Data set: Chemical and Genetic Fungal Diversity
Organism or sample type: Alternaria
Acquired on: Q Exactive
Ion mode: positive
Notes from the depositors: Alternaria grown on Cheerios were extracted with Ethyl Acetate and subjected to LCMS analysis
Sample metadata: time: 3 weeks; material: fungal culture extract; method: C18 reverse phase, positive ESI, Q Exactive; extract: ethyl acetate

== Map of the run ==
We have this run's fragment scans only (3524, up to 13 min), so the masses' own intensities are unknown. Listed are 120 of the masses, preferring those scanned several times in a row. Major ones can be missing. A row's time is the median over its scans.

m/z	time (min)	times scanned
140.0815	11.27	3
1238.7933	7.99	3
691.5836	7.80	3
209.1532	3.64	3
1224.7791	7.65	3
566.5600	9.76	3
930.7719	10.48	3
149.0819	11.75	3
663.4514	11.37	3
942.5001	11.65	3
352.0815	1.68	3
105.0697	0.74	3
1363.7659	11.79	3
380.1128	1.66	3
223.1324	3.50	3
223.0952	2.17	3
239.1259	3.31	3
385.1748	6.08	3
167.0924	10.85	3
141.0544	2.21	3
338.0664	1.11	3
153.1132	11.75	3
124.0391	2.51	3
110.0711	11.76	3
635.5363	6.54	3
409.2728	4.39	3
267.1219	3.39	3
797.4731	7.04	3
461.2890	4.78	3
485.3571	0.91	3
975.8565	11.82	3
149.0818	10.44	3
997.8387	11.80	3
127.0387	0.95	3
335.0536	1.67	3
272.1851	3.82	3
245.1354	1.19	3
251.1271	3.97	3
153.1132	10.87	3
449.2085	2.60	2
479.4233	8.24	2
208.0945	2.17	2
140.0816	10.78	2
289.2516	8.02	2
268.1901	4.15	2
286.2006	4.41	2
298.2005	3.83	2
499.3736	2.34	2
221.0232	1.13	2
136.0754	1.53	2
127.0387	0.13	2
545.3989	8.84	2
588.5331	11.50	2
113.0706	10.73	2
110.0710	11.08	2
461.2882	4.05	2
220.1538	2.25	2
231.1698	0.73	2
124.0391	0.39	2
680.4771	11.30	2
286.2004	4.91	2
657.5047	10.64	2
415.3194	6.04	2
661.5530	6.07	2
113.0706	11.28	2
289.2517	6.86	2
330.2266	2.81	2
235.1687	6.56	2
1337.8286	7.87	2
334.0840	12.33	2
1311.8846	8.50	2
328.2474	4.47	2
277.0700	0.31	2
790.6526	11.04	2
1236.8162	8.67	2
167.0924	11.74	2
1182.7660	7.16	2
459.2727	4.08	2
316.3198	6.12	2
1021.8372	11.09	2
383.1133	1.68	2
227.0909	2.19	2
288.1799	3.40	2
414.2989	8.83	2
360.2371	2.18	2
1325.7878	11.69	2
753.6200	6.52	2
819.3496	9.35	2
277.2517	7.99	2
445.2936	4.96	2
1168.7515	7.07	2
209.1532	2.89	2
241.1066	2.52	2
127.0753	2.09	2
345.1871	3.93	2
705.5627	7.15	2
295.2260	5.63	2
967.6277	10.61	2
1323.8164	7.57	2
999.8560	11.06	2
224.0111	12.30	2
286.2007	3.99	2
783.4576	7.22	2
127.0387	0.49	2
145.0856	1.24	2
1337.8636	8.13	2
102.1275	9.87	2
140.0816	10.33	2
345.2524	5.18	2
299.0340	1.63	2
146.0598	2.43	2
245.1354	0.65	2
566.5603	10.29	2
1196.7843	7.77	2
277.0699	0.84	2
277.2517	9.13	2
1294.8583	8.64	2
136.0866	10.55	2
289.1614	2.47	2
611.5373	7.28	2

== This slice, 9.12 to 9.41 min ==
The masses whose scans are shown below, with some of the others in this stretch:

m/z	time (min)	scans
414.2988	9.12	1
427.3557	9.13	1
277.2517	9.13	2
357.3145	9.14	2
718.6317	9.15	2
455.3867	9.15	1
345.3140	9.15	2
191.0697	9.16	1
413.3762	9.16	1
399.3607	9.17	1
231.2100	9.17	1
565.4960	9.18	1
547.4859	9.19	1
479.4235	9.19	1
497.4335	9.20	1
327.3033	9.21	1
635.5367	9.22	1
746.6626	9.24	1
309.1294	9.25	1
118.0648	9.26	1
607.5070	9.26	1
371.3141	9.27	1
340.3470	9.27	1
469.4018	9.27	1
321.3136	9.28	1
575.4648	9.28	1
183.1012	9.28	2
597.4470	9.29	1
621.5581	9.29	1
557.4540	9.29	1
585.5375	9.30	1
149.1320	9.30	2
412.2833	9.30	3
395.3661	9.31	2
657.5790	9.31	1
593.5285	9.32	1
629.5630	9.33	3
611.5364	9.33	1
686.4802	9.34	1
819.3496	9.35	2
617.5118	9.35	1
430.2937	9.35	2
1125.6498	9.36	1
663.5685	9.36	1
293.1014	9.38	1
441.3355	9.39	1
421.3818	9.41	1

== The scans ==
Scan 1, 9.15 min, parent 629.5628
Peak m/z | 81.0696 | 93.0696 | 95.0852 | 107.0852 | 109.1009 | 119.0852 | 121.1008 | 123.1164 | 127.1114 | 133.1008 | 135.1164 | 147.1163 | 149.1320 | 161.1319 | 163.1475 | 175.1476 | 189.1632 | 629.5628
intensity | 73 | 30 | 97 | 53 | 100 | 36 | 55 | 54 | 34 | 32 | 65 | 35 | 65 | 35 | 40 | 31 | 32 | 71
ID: Tentative formulas, best first: C45H73O+, score 0.83. If right, neutral C45H72O, [M+H]+. Under C45H73O+: peaks explained: 189.1632 C14H21+, 175.1476 C13H19+, 163.1475 C12H19+, 161.1319 C12H17+, 149.1320 C11H17+, 147.1163 C11H15+, 135.1164 C10H15+, 133.1008 C10H13+, 127.1114 C8H15O+, 119.0852 C9H11+, 109.1009 C8H13+, 107.0852 C8H11+, 95.0852 C7H11+, 93.0696 C7H9+, 81.0696 C6H9+.

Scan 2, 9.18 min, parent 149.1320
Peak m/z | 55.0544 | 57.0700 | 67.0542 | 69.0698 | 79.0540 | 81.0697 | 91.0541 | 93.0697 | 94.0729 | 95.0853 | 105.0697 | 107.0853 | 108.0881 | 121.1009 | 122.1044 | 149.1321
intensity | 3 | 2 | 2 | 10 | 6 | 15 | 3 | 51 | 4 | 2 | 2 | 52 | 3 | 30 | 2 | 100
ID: Composition C11H17+; not identified further. (p = 1.00).
Peak assignments: 149.1321 = precursor | 107.0853 = C8H11+ loss of C3H6 | 105.0697 = C8H9+ loss of C3H8 | 95.0853 = C7H11+ loss of C4H6 | 93.0697 = C7H9+ loss of C4H8 | 91.0541 = C7H7+ loss of C4H10 | 81.0697 = C6H9+ loss of C5H8 | 79.0540 = C6H7+ loss of C5H10 | 69.0698 = C5H9+ loss of C6H8 | 67.0542 = C5H7+ loss of C6H10 | 55.0544 = C4H7+ loss of C7H10

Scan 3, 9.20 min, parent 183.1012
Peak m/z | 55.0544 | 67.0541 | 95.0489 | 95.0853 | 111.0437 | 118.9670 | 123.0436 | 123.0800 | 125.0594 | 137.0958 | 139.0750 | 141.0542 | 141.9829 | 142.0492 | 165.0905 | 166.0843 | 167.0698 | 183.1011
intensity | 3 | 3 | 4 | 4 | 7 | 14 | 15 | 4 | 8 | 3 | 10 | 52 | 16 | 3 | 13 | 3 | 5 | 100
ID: Likely formula C10H14O3 ([M+H]+, ion C10H15O3+). (p = 0.90).
Peak assignments: 183.1011 = precursor | 167.0698 = C9H11O3+ loss of CH4 | 165.0905 = C10H13O2+ loss of H2O | 141.0542 = C7H9O3+ loss of C3H6 | 139.0750 = C8H11O2+ loss of C2H4O | 137.0958 = C9H13O+ loss of CH2O2 | 125.0594 = C7H9O2+ loss of C3H6O | 123.0800 = C8H11O+ loss of C2H4O2 | 123.0436 = C7H7O2+ loss of C3H8O | 111.0437 = C6H7O2+ loss of C4H8O | 95.0853 = C7H11+ loss of C3H4O3 | 95.0489 = C6H7O+ loss of C4H8O2 | 67.0541 = C5H7+ loss of C5H8O3 | 55.0544 = C4H7+ loss of C6H8O3

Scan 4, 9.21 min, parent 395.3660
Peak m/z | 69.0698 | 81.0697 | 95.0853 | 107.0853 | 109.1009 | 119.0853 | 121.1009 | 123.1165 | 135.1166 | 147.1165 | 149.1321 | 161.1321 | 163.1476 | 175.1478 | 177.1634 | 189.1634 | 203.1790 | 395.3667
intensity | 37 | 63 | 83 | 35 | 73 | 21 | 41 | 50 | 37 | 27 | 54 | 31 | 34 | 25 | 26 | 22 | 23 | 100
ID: Composition C29H47+; not identified further. (p = 0.99). Class: Steroids and steroid derivatives.
Peak assignments: 395.3667 = precursor | 203.1790 = C15H23+ loss of C14H24 | 189.1634 = C14H21+ | 177.1634 = C13H21+ | 175.1478 = C13H19+ | 163.1476 = C12H19+ | 161.1321 = C12H17+ | 149.1321 = C11H17+ | 147.1165 = C11H15+ | 135.1166 = C10H15+ | 119.0853 = C9H11+ | 109.1009 = C8H13+ | 107.0853 = C8H11+ | 95.0853 = C7H11+ | 81.0697 = C6H9+ | 69.0698 = C5H9+

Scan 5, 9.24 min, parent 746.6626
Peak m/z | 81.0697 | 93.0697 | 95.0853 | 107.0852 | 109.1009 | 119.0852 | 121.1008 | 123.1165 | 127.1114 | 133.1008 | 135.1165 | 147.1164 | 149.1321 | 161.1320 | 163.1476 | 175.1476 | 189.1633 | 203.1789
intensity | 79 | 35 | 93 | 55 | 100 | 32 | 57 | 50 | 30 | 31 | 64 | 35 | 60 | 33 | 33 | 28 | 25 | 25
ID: Likely formula C47H84O5 ([M+NH4]+, ion C47H88NO5+). (p = 0.77).
Peak assignments: 203.1789 = C15H23+ | 189.1633 = C14H21+ | 175.1476 = C13H19+ | 163.1476 = C12H19+ | 161.1320 = C12H17+ | 149.1321 = C11H17+ | 147.1164 = C11H15+ | 135.1165 = C10H15+ | 133.1008 = C10H13+ | 127.1114 = C8H15O+ | 119.0852 = C9H11+ | 109.1009 = C8H13+ | 107.0852 = C8H11+ | 95.0853 = C7H11+ | 93.0697 = C7H9+ | 81.0697 = C6H9+

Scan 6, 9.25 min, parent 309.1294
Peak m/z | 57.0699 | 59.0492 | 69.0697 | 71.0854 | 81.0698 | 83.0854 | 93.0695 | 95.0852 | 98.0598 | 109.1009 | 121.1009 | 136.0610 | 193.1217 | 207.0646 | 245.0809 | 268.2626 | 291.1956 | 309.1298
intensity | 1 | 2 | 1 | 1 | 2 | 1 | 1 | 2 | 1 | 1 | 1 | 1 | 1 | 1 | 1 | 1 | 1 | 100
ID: Best ion formula, uncertain: C14H22NaO6+. (p = 0.70).
Peak assignments: 309.1298 = precursor | 207.0646 = C11H11O4+ | 193.1217 = C12H17O2+ loss of C2H5NaO4 | 109.1009 = C8H13+ | 95.0852 = C7H11+ | 93.0695 = C7H9+ | 83.0854 = C6H11+ | 81.0698 = C6H9+ | 71.0854 = C5H11+ | 69.0697 = C5H9+ | 59.0492 = C3H7O+ | 57.0699 = C4H9+

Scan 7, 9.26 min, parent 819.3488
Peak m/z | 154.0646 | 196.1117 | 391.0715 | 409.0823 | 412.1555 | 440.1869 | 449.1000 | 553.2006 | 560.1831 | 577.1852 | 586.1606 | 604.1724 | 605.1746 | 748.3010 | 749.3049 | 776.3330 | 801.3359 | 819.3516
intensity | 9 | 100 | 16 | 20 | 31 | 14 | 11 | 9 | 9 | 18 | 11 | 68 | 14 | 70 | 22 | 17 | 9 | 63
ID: Unassigned.

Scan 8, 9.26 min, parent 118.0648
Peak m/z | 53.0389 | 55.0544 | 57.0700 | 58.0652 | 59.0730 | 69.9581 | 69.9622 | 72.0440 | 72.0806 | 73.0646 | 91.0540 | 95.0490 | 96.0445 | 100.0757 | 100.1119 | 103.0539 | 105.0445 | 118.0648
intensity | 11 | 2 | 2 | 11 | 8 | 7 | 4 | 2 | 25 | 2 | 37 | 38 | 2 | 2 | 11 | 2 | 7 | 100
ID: Best ion formula, uncertain: C8H8N+.

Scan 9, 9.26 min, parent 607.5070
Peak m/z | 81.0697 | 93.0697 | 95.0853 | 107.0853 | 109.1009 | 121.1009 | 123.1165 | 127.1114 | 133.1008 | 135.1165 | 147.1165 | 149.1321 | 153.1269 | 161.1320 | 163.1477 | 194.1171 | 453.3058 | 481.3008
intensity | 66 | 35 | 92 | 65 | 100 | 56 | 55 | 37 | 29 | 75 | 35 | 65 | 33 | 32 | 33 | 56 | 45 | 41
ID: Formula only (level 4): C41H66O3, [M+H]+.
Peak assignments: 163.1477 = C12H19+ | 161.1320 = C12H17+ | 153.1269 = C10H17O+ | 149.1321 = C11H17+ | 147.1165 = C11H15+ | 135.1165 = C10H15+ | 133.1008 = C10H13+ | 127.1114 = C8H15O+ | 109.1009 = C8H13+ | 107.0853 = C8H11+ | 95.0853 = C7H11+ | 93.0697 = C7H9+ | 81.0697 = C6H9+

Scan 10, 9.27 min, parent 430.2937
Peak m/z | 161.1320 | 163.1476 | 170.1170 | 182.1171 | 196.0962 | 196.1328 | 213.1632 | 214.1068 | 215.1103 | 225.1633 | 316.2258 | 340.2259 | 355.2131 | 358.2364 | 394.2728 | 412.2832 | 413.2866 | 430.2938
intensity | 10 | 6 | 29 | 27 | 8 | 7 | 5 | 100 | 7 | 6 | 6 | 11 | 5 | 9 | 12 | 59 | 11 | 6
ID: Level 2: C26H39NO4 | [M+H]+ | CCC(C)c1c(O)c(C(=O)C2C3C(C)CC(C)CC3C=CC2C2(C)OC2C)c(O)n1C.
Peak assignments: 430.2938 = precursor | 412.2832 = C26H38NO3+ loss of H2O | 394.2728 = C26H36NO2+ loss of 2 H2O | 358.2364 = C22H32NO3+ loss of C4H8O | 340.2259 = C22H30NO2+ loss of C4H10O2 | 316.2258 = C20H30NO2+ loss of C6H10O2 | 225.1633 = C17H21+ | 214.1068 = C10H16NO4+ | 213.1632 = C16H21+ | 196.1328 = C11H18NO2+ | 196.0962 = C10H14NO3+ | 182.1171 = C10H16NO2+ | 170.1170 = C9H16NO2+ | 163.1476 = C12H19+ | 161.1320 = C12H17+

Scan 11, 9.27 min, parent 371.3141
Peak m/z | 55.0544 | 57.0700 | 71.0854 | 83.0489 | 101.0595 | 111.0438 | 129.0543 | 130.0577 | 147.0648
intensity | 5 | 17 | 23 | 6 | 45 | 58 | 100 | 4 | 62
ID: Level 2: Di(2-ethylhexyl) adipate | C22H42O4 | [M+H]+ | CCCCC(CC)COC(=O)CCCCC(=O)OCC(CC)CCCC. Compound class: Fatty Acyls.
Peak assignments: 147.0648 = C6H11O4+ | 129.0543 = C6H9O3+ | 111.0438 = C6H7O2+ | 101.0595 = C5H9O2+ | 83.0489 = C5H7O+ | 71.0854 = C5H11+ | 57.0700 = C4H9+ | 55.0544 = C4H7+

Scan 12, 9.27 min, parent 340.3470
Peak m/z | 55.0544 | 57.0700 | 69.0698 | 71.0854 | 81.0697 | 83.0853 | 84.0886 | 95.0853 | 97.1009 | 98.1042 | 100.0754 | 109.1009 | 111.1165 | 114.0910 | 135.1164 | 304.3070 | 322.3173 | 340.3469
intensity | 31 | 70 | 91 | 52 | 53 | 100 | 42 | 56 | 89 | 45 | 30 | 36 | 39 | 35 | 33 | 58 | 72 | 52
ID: Low-mass fragments fit 135.1164 C10H15+, 114.0910 C6H12NO+, 111.1165 C8H15+, 109.1009 C8H13+, 100.0754 C5H10NO+, 97.1009 C7H13+, 95.0853 C7H11+, 83.0853 C6H11+, 81.0697 C6H9+, 71.0854 C5H11+, 69.0698 C5H9+, 57.0700 C4H9+, 55.0544 C4H7+.

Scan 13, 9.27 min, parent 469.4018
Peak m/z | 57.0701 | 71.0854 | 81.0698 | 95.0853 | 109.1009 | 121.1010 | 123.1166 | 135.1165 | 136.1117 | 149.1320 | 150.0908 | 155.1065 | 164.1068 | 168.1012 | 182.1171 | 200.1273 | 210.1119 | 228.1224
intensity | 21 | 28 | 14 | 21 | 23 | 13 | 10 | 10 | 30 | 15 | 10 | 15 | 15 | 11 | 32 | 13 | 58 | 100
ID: Low-mass fragments fit 164.1068 C10H14NO+, 155.1065 C9H15O2+, 150.0908 C9H12NO+, 149.1320 C11H17+, 136.1117 C9H14N+, 135.1165 C10H15+, 109.1009 C8H13+, 95.0853 C7H11+, 81.0698 C6H9+, 71.0854 C5H11+, 57.0701 C4H9+.

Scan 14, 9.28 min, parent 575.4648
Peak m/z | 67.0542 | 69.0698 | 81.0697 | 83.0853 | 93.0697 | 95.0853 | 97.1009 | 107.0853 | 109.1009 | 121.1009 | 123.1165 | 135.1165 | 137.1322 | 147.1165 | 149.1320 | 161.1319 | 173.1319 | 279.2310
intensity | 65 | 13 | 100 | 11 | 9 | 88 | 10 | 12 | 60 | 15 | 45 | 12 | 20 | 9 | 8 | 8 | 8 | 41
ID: Best ion formula, uncertain: C36H63O5+.
Peak assignments: 279.2310 = C18H31O2+ | 173.1319 = C13H17+ | 161.1319 = C12H17+ | 149.1320 = C11H17+ | 147.1165 = C11H15+ | 137.1322 = C10H17+ | 135.1165 = C10H15+ | 109.1009 = C8H13+ | 107.0853 = C8H11+ | 97.1009 = C7H13+ | 95.0853 = C7H11+ | 93.0697 = C7H9+ | 83.0853 = C6H11+ | 81.0697 = C6H9+ | 69.0698 = C5H9+ | 67.0542 = C5H7+

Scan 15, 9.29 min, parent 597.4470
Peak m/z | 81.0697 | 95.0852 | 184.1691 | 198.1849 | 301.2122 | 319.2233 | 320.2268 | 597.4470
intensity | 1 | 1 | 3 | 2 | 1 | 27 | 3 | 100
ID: Best ion formula, uncertain: C36H62NaO5+. (p = 0.64).
Candidates for C36H62O5 [M+Na]+, with the chance of each: CCC=CCC=CCC(O)CCCCCCCCC(=O)OC(CC=CCC=CCC)CCCCCCCCC(=O)O: 0.10 | CCC=CCCC(O)CC=CCCCCCCCC(=O)OC(CC=CCCCCCCCC(=O)O)CCC=CCC: 0.05 | not listed: 0.85
Peak assignments: 597.4470 = precursor | 319.2233 = C18H32NaO3+ | 301.2122 = C18H30NaO2+

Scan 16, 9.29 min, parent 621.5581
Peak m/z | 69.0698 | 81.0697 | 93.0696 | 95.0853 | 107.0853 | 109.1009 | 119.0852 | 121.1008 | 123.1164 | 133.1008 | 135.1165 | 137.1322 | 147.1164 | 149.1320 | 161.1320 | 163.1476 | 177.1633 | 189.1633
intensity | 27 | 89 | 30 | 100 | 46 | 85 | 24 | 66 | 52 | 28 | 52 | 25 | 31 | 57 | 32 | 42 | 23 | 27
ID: The ion is best explained as C43H73O2+.
Peak assignments: 189.1633 = C14H21+ | 177.1633 = C13H21+ | 163.1476 = C12H19+ | 161.1320 = C12H17+ | 149.1320 = C11H17+ | 147.1164 = C11H15+ | 137.1322 = C10H17+ | 135.1165 = C10H15+ | 133.1008 = C10H13+ | 119.0852 = C9H11+ | 109.1009 = C8H13+ | 107.0853 = C8H11+ | 95.0853 = C7H11+ | 93.0696 = C7H9+ | 81.0697 = C6H9+ | 69.0698 = C5H9+

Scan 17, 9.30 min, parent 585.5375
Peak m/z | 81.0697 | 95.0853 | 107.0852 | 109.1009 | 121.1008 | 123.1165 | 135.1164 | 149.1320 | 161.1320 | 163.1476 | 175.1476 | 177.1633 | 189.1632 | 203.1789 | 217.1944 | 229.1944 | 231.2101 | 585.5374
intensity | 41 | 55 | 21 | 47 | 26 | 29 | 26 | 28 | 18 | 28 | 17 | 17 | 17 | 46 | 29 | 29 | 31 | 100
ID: Tentative formulas, best first: C43H69+, score 0.85. Under C43H69+: assigned ions: 231.2101 C17H27+, 229.1944 C17H25+, 217.1944 C16H25+, 203.1789 C15H23+, 189.1632 C14H21+, 177.1633 C13H21+, 175.1476 C13H19+, 163.1476 C12H19+, 161.1320 C12H17+, 149.1320 C11H17+, 135.1164 C10H15+, 109.1009 C8H13+, 107.0852 C8H11+, 95.0853 C7H11+, 81.0697 C6H9+.

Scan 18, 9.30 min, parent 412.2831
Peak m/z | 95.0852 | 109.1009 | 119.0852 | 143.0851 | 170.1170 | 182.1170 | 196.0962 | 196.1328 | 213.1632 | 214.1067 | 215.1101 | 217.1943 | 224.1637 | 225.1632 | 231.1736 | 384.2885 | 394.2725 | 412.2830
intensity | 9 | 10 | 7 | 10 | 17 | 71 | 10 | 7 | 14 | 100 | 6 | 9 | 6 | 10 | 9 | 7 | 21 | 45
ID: Composition C26H38NO3+; not identified further. (p = 0.99). Class: Prenol lipids.
Peak assignments: 412.2830 = precursor | 394.2725 = C26H36NO2+ loss of H2O | 384.2885 = C25H38NO2+ loss of CO | 231.1736 = C16H23O+ loss of C10H15NO2 | 225.1632 = C17H21+ loss of C9H17NO3 | 224.1637 = C13H22NO2+ loss of C13H16O | 217.1943 = C16H25+ loss of C10H13NO3 | 213.1632 = C16H21+ loss of C10H17NO3 | 196.1328 = C11H18NO2+ | 196.0962 = C10H14NO3+ | 182.1170 = C10H16NO2+ | 170.1170 = C9H16NO2+ | 143.0851 = C11H11+ | 119.0852 = C9H11+ | 109.1009 = C8H13+ | 95.0852 = C7H11+

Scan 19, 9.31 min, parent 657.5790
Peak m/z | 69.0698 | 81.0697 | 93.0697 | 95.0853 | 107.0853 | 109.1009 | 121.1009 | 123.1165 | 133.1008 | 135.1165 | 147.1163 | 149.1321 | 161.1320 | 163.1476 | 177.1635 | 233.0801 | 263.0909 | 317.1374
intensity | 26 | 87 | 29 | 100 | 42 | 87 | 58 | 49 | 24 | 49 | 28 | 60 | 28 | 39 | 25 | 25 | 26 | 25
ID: Tentative formulas, best first: C43H77O4+, score 0.63. If right, neutral C43H76O4, [M+H]+. Under C43H77O4+: assigned product ions: 177.1635 C13H21+, 163.1476 C12H19+, 161.1320 C12H17+, 149.1321 C11H17+, 147.1163 C11H15+, 135.1165 C10H15+, 133.1008 C10H13+, 109.1009 C8H13+, 107.0853 C8H11+, 95.0853 C7H11+, 93.0697 C7H9+, 81.0697 C6H9+, 69.0698 C5H9+.

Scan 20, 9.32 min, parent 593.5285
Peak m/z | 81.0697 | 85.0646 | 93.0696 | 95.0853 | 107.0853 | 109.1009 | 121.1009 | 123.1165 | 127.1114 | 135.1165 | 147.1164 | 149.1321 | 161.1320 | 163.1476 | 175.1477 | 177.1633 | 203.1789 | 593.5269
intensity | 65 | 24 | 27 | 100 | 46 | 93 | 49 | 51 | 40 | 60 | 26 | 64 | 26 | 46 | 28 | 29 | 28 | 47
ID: Best ion formula, uncertain: C41H69O2+. (p = 0.53).
Peak assignments: 593.5269 = precursor | 203.1789 = C15H23+ | 177.1633 = C13H21+ | 175.1477 = C13H19+ | 163.1476 = C12H19+ | 161.1320 = C12H17+ | 149.1321 = C11H17+ | 147.1164 = C11H15+ | 135.1165 = C10H15+ | 127.1114 = C8H15O+ | 109.1009 = C8H13+ | 107.0853 = C8H11+ | 95.0853 = C7H11+ | 93.0696 = C7H9+ | 85.0646 = C5H9O+ | 81.0697 = C6H9+

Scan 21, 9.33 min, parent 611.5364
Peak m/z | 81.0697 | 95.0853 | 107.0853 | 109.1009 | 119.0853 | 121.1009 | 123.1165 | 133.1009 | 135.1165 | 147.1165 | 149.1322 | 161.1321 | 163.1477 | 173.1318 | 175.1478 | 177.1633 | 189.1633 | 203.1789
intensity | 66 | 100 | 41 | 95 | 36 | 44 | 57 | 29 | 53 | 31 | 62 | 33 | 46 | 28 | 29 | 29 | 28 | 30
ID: Tentative formulas, best first: C41H71O3+, score 0.86. If right, neutral C41H70O3, [M+H]+. Under C41H71O3+: assigned product ions: 203.1789 C15H23+, 189.1633 C14H21+, 177.1633 C13H21+, 175.1478 C13H19+, 173.1318 C13H17+, 163.1477 C12H19+, 161.1321 C12H17+, 149.1322 C11H17+, 147.1165 C11H15+, 135.1165 C10H15+, 133.1009 C10H13+, 119.0853 C9H11+, 109.1009 C8H13+, 107.0853 C8H11+, 95.0853 C7H11+, 81.0697 C6H9+.

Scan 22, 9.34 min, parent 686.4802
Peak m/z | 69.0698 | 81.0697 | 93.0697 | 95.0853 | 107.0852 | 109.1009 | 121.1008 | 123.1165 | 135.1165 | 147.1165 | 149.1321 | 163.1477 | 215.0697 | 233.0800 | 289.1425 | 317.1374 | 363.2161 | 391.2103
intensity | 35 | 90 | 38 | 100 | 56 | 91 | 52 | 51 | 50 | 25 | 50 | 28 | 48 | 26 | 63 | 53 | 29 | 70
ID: Low-mass fragments fit 163.1477 C12H19+, 149.1321 C11H17+, 147.1165 C11H15+, 135.1165 C10H15+, 109.1009 C8H13+, 107.0852 C8H11+, 95.0853 C7H11+, 93.0697 C7H9+, 81.0697 C6H9+, 69.0698 C5H9+. Tentative formulas, best first: C37H68NO10+, score 0.42.

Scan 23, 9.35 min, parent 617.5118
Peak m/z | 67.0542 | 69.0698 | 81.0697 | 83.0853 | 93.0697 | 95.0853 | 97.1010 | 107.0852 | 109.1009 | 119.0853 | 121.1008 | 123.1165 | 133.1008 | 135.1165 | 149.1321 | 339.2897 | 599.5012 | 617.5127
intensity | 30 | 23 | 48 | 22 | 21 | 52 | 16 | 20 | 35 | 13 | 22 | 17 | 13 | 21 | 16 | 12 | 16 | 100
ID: Best ion formula, uncertain: C39H69O5+. (p = 0.70).
Peak assignments: 617.5127 = precursor | 599.5012 = C39H67O4+ loss of H2O | 339.2897 = C21H39O3+ | 149.1321 = C11H17+ | 135.1165 = C10H15+ | 133.1008 = C10H13+ | 119.0853 = C9H11+ | 109.1009 = C8H13+ | 107.0852 = C8H11+ | 97.1010 = C7H13+ | 95.0853 = C7H11+ | 93.0697 = C7H9+ | 83.0853 = C6H11+ | 81.0697 = C6H9+ | 69.0698 = C5H9+ | 67.0542 = C5H7+

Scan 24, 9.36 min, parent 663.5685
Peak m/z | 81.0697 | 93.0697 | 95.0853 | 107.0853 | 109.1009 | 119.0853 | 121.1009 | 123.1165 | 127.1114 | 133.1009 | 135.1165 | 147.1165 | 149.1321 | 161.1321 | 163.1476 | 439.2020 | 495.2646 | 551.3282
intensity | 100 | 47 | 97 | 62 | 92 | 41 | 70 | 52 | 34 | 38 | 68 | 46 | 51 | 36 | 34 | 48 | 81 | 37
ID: Best ion formula, uncertain: C45H75O3+. (p = 0.59).
Peak assignments: 163.1476 = C12H19+ | 161.1321 = C12H17+ | 149.1321 = C11H17+ | 147.1165 = C11H15+ | 135.1165 = C10H15+ | 133.1009 = C10H13+ | 127.1114 = C8H15O+ | 119.0853 = C9H11+ | 109.1009 = C8H13+ | 107.0853 = C8H11+ | 95.0853 = C7H11+ | 93.0697 = C7H9+ | 81.0697 = C6H9+

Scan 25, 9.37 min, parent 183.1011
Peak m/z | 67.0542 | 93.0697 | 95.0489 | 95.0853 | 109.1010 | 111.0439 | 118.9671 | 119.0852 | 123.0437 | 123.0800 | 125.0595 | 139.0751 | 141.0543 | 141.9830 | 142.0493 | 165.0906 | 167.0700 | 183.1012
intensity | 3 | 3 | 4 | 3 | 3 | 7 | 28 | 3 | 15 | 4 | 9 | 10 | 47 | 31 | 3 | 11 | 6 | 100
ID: Likely formula C10H14O3 ([M+H]+, ion C10H15O3+). (p = 0.76).
Peak assignments: 183.1012 = precursor | 167.0700 = C9H11O3+ loss of CH4 | 165.0906 = C10H13O2+ loss of H2O | 141.0543 = C7H9O3+ loss of C3H6 | 139.0751 = C8H11O2+ loss of C2H4O | 125.0595 = C7H9O2+ loss of C3H6O | 123.0800 = C8H11O+ loss of C2H4O2 | 123.0437 = C7H7O2+ loss of C3H8O | 119.0852 = C9H11+ loss of CH2O2 + H2O | 111.0439 = C6H7O2+ loss of C4H8O | 109.1010 = C8H13+ loss of C2H2O3 | 95.0853 = C7H11+ loss of C3H4O3 | 95.0489 = C6H7O+ loss of C4H8O2 | 93.0697 = C7H9+ loss of C3H6O3 | 67.0542 = C5H7+ loss of C5H8O3

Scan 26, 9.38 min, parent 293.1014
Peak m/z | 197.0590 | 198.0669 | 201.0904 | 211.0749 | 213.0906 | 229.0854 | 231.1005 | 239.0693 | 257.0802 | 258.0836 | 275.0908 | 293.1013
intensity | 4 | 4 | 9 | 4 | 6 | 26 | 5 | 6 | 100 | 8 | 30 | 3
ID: Altenuene, C15H16O6, [M+H]+, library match (level 2). SMILES COc1cc(O)c2c(c1)C1=CC(O)C(O)CC1(C)OC2=O.
Peak assignments: 293.1013 = precursor | 275.0908 = C15H15O5+ loss of H2O | 257.0802 = C15H13O4+ loss of 2 H2O | 239.0693 = C15H11O3+ loss of 3 H2O | 231.1005 = C14H15O3+ loss of CH2O3 | 229.0854 = C14H13O3+ loss of CH2O2 + H2O | 213.0906 = C14H13O2+ loss of CH4O4 | 211.0749 = C14H11O2+ | 201.0904 = C13H13O2+ loss of C2H4O4 | 197.0590 = C13H9O2+

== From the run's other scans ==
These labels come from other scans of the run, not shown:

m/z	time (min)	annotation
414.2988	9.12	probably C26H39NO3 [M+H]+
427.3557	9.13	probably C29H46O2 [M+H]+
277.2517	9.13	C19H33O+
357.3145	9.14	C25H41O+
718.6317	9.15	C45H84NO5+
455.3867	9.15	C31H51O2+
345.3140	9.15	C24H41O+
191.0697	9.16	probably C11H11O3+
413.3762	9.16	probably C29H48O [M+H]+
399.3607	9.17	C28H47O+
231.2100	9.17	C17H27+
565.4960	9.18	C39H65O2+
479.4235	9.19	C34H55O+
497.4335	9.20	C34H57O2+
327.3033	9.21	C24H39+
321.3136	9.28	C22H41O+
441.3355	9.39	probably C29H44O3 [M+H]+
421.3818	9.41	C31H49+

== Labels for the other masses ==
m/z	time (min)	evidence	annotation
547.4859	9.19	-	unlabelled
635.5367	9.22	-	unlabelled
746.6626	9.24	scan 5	probably C47H84O5 [M+NH4]+
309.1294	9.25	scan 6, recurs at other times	tentatively C14H22NaO6+ (perhaps background, or a peak's tail)
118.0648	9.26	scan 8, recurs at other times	tentatively C8H8N+ (perhaps background, or a peak's tail)
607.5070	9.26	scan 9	probably C41H66O3 [M+H]+
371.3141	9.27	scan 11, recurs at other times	putatively Di(2-ethylhexyl) adipate, C22H42O4 [M+H]+, usually a lab contaminant (perhaps background, or a peak's tail)
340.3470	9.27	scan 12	unlabelled
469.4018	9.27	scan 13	unlabelled
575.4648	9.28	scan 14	tentatively C36H63O5+
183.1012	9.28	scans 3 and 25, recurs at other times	probably C10H14O3 [M+H]+ (perhaps background, or a peak's tail)
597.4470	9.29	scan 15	tentatively C36H62NaO5+
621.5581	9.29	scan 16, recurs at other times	C43H73O2+ (perhaps background, or a peak's tail)
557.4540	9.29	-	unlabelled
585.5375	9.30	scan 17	unlabelled
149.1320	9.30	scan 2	C11H17+
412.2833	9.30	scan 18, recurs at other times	C26H38NO3+ (perhaps background, or a peak's tail)
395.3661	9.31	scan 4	C29H47+
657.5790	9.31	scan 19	unlabelled
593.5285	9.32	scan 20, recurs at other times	tentatively C41H69O2+ (perhaps background, or a peak's tail)
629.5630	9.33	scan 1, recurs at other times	unlabelled (perhaps background, or a peak's tail)
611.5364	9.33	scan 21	unlabelled
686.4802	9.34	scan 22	unlabelled
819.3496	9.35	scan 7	unlabelled
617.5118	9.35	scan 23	tentatively C39H69O5+
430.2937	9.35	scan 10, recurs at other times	putatively CCC(C)c1c(O)c(C(=O)C2C3C(C)CC(C)CC3C=CC2C2(C)OC2C)c(O)n1C, C26H39NO4 [M+H]+ (perhaps background, or a peak's tail)
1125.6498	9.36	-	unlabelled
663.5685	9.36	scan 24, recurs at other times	tentatively C45H75O3+ (perhaps background, or a peak's tail)
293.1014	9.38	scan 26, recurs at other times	putatively Altenuene, C15H16O6 [M+H]+ (perhaps background, or a peak's tail)